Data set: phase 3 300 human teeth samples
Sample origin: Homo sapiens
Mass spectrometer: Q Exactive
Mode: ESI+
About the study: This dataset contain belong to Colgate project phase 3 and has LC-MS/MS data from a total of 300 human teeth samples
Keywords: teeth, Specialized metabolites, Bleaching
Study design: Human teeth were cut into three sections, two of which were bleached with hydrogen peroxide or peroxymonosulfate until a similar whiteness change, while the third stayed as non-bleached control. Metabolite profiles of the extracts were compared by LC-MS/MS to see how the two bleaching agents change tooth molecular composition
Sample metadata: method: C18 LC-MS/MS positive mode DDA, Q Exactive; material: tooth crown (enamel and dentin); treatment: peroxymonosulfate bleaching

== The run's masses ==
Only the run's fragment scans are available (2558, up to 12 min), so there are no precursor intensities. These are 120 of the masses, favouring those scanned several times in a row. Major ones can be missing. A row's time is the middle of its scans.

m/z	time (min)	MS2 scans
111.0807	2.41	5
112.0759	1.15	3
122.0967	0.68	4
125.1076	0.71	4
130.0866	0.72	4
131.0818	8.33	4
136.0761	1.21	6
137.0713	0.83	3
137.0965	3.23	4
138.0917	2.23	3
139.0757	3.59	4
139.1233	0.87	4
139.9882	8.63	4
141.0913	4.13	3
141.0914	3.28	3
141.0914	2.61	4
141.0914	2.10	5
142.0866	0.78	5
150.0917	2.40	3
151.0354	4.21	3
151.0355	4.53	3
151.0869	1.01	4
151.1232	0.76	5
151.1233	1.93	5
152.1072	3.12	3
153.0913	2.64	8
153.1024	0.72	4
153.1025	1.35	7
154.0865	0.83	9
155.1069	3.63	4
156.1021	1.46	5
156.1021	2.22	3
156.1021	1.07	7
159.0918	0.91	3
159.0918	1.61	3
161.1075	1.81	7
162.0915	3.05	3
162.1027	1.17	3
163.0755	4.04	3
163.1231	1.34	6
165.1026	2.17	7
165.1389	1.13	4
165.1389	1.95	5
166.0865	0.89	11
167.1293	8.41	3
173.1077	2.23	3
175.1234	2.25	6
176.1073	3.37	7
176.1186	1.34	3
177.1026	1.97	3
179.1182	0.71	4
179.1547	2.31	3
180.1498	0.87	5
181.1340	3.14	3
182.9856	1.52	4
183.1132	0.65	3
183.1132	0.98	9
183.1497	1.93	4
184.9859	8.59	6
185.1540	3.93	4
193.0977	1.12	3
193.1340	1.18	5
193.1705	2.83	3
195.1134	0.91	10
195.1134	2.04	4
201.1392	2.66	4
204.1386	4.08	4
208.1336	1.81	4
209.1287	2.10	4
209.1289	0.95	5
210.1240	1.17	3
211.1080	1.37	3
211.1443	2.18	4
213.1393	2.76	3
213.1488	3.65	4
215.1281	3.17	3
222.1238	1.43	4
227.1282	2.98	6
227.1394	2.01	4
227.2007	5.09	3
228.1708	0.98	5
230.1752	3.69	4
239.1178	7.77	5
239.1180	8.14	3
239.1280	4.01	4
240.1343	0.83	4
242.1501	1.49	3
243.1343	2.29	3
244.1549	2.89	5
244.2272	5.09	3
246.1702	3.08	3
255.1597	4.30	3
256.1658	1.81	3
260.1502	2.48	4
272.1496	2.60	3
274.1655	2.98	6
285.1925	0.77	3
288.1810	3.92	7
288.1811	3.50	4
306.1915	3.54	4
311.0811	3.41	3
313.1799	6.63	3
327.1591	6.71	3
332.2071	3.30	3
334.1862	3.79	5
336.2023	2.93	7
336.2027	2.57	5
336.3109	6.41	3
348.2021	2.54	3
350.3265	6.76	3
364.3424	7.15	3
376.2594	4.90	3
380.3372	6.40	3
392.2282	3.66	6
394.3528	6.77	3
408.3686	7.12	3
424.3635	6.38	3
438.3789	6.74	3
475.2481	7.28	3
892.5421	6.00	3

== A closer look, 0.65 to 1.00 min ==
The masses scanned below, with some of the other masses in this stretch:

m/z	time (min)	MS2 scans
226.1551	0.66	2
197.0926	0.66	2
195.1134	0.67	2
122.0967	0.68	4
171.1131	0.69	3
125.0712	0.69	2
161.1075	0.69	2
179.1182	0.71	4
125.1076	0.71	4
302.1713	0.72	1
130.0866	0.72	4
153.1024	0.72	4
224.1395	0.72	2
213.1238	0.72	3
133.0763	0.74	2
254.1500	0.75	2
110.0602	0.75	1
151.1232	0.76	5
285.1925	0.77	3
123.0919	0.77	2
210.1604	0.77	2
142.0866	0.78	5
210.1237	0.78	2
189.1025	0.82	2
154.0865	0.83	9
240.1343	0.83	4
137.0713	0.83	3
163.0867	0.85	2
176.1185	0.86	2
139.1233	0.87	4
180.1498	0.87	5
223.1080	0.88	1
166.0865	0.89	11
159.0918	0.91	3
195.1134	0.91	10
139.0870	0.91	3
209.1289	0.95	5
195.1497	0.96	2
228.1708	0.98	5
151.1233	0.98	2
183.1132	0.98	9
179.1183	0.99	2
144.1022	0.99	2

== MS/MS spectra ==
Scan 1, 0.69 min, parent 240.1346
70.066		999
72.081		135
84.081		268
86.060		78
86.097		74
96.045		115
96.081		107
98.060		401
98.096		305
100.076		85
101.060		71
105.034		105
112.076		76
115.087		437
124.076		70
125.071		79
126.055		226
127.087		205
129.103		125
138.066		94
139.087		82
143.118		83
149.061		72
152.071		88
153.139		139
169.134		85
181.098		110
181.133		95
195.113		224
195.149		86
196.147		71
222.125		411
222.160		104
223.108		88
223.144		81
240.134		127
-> Fragment formulas: 222.125 C11H16N3O2+, 115.087 C5H11N2O+, 98.096 C6H12N+, 98.060 C5H8NO+, 84.081 C5H10N+, 70.066 C4H8N+. Ion formula C11H18N3O3+; adduct and structure open. (p = 0.91) Likely class: Carboxylic acids and derivatives.

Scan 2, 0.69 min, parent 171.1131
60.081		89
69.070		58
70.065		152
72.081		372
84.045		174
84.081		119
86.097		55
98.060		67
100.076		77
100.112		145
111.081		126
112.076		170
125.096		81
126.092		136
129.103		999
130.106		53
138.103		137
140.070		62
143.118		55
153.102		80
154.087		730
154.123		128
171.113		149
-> Ion formula C8H15N2O2+; adduct and structure open. (p = 1.00)

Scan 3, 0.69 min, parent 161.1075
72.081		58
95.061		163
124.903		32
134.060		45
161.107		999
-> Ion C10H13N2+, likely [M+H]+ of C10H12N2; structure open. (p = 0.91)

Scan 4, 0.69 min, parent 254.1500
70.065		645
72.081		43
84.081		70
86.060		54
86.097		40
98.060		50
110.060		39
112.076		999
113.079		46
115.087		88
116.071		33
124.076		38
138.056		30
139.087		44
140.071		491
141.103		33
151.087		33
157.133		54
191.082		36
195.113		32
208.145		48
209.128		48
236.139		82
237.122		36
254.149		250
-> Fragments: 140.071 C7H10NO2+, 112.076 C6H10NO+, 70.065 C4H8N+. Ion C12H20N3O3+, likely [M+H]+ of C12H19N3O3; structure open. (p = 0.91).
Structure candidates for C12H19N3O3 [M+H]+, most likely first: CC(=O)N1CCCC1C(=O)N1CCCC1C(N)=O, p=0.49 | CC=C(NC(=O)C1CCCN1C(C)=O)C(=O)NC, p=0.03 | other, p=0.48

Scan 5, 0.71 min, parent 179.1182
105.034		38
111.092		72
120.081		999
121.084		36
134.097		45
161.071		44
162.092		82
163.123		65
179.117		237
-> Ion formula C10H15N2O+; adduct and structure open. Possibly formed in the source. (p = 1.00)

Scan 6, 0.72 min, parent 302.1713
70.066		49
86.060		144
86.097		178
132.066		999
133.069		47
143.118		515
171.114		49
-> Peaks explained: 143.118 C7H15N2O+, 132.066 C5H10NO3+, 86.097 C5H12N+, 86.060 C4H8NO+. Ion C13H24N3O5+, likely [M+H]+ of C13H23N3O5; structure open. (p = 0.99). Likely class: Carboxylic acids and derivatives.
Structure candidates for C13H23N3O5 [M+H]+, most likely first: CC(C)CC(NC(=O)CN)C(=O)N1CC(O)CC1C(=O)O, p=0.27 | CCC(C)C(NC(=O)CN)C(=O)N1CC(O)CC1C(=O)O (in silico), p=0.06 | other, p=0.67

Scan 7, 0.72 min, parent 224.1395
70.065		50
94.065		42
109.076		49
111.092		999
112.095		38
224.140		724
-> Peaks explained: 111.092 C6H11N2+, 109.076 C6H9N2+, 94.065 C6H8N+, 70.065 C4H8N+. Ion formula C11H18N3O2+; adduct and structure open. (p = 0.95)

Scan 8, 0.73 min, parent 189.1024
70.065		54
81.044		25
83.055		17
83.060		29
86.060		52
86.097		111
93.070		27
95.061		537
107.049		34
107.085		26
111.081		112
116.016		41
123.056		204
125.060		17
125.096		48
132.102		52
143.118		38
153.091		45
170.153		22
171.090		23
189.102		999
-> Peaks explained: 123.056 C6H7N2O+, 111.081 C7H11O+, 107.049 C7H7O+, 95.061 C5H7N2+, 86.060 C4H8NO+, 70.065 C4H8N+. Tentative composition C11H13N2O+. (p = 0.55)

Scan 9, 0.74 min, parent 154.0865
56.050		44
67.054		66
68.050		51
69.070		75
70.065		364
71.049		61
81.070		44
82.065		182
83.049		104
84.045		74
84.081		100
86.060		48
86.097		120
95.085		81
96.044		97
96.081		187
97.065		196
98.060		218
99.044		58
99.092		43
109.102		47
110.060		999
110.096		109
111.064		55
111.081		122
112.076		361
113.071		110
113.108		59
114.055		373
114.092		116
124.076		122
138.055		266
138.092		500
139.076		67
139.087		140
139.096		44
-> Mass differences fit CH2O to 124.076, C2H2O to 112.076, HNCO to 111.081, CO2 to 110.096. Peaks explained: 114.055 C5H8NO2+, 112.076 C6H10NO+, 110.060 C6H8NO+, 70.065 C4H8N+. Tentative composition C8H12NO2+. (p = 0.89)

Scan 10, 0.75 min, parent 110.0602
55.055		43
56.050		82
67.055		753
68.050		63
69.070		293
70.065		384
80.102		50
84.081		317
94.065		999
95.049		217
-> Mass differences fit HNCO to 67.055. Fragment formulas: 68.050 C4H6N+, 67.055 C5H7+, 56.050 C3H6N+, 55.055 C4H7+. Ion formula C6H8NO+; adduct and structure open.

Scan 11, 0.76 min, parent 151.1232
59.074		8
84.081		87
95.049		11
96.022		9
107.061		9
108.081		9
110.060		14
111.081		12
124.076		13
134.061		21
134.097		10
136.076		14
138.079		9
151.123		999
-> Peaks explained: 134.097 C9H12N+, 108.081 C7H10N+, 107.061 C6H7N2+, 84.081 C5H10N+. Ion formula C9H15N2+; adduct and structure open. (p = 0.99).
Structure candidates for C9H15N2 [M]+, most likely first: trimethyl(pyridin-2-ylmethyl)azanium, C[N+](C)(C)Cc1ccccn1, p=0.14 | other, p=0.86

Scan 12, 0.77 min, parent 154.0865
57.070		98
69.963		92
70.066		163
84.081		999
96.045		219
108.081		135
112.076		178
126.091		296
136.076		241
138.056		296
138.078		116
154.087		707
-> Fragments: 138.056 C7H8NO2+, 126.091 C7H12NO+, 84.081 C5H10N+. Ion formula C8H12NO2+; adduct and structure open. (p = 1.00)

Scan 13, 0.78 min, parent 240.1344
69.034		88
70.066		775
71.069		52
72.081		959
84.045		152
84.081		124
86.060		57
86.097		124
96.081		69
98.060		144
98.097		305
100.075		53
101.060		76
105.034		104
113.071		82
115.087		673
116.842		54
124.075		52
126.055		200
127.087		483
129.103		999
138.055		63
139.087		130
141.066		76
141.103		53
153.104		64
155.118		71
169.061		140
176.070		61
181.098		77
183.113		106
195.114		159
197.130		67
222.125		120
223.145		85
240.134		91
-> Peaks explained: 129.103 C6H13N2O+, 72.081 C4H10N+. Ion formula C11H18N3O3+; adduct and structure open. (p = 0.98)

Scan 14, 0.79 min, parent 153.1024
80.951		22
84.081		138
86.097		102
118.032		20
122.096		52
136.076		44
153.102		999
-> Assigned product ions: 136.076 C8H10NO+, 86.097 C5H12N+, 84.081 C5H10N+. Ion formula C8H13N2O+; adduct and structure open. (p = 0.99)

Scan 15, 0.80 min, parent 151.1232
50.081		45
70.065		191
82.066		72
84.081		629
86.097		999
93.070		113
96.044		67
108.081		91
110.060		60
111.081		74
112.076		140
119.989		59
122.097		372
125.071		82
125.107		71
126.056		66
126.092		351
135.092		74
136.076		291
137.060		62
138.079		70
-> Assigned product ions: 86.097 C5H12N+, 84.081 C5H10N+. Ion formula C9H15N2+; adduct and structure open. (p = 0.97)

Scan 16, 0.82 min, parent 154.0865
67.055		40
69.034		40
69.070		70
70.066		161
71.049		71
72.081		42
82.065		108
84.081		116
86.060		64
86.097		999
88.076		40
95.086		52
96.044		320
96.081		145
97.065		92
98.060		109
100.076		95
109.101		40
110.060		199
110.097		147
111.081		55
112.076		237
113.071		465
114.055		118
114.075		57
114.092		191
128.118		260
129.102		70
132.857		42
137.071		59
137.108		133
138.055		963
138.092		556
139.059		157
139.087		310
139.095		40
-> Peaks explained: 138.055 C7H8NO2+, 96.044 C5H6NO+. Ion formula C8H12NO2+; adduct and structure open. (p = 0.95)

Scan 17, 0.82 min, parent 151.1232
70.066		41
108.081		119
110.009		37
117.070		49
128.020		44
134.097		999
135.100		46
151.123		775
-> Fragments: 134.097 C9H12N+, 108.081 C7H10N+. Ion formula C9H15N2+; adduct and structure open. (p = 1.00)

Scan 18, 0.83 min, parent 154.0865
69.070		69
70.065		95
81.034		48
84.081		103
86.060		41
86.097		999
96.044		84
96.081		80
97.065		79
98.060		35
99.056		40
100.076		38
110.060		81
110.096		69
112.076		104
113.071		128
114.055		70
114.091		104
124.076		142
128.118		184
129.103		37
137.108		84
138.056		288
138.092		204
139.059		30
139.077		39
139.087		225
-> Fragments: 138.056 C7H8NO2+, 124.076 C7H10NO+, 112.076 C6H10NO+. Ion formula C8H12NO2+; adduct and structure open. (p = 0.95)

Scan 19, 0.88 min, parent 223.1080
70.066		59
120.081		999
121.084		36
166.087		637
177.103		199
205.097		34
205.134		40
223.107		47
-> Assigned product ions: 205.097 C11H13N2O2+, 177.103 C10H13N2O+, 166.087 C9H12NO2+, 120.081 C8H10N+. [M+H]+ of Glycyl-L-phenylalanine (C11H14N2O3); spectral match. NCC(=O)NC(Cc1ccccc1)C(=O)O

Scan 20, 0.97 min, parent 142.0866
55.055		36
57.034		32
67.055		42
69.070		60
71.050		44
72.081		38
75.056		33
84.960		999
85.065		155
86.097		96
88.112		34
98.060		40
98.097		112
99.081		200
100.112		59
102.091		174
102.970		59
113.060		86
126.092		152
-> Mass differences fit HNCO to 99.081, CO2 to 98.097. Fragments: 99.081 C6H11O+, 98.097 C6H12N+, 85.065 C5H9O+. Tentative composition C7H12NO2+. Some main peaks are unassigned, so the spectrum may be mixed.

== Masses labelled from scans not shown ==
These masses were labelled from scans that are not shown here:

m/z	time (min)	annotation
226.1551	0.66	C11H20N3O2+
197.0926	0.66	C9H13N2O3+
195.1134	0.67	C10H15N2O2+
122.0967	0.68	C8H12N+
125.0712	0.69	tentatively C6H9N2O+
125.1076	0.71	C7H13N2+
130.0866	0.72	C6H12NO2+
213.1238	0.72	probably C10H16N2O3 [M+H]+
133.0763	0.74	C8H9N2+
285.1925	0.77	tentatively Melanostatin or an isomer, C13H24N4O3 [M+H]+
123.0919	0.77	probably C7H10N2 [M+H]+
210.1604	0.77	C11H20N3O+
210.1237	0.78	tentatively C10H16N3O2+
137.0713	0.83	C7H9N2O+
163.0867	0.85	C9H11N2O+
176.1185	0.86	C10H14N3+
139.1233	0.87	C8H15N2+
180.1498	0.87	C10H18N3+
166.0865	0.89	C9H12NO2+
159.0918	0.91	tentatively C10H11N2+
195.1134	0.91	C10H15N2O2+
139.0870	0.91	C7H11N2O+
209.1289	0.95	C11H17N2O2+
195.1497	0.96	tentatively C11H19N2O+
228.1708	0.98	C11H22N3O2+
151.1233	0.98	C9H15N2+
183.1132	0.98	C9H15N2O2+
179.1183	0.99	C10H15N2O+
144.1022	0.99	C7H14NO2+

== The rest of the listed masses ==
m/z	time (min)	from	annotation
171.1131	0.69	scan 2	C8H15N2O2+
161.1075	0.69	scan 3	probably C10H12N2 [M+H]+
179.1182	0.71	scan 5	C10H15N2O+
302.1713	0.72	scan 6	probably C13H23N3O5 [M+H]+
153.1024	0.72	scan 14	C8H13N2O+
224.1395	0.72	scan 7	C11H18N3O2+
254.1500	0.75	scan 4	probably C12H19N3O3 [M+H]+
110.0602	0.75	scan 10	probably C6H8NO+
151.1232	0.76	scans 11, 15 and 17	C9H15N2+
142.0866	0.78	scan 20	tentatively C7H12NO2+ (the spectrum may be mixed)
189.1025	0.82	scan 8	tentatively C11H13N2O+
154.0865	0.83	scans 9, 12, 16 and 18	tentatively C8H12NO2+
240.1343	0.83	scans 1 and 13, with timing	probably [M+NH4]+ of the molecule that gives 223.1080 (putatively Glycyl-L-phenylalanine)
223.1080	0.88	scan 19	putatively Glycyl-L-phenylalanine, C11H14N2O3 [M+H]+

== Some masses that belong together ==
- At 0.88 min, 2 masses probably come from one molecule, putatively Glycyl-L-phenylalanine (C11H14N2O3): 223.1080 [M+H]+ and 240.1343 [M+NH4]+.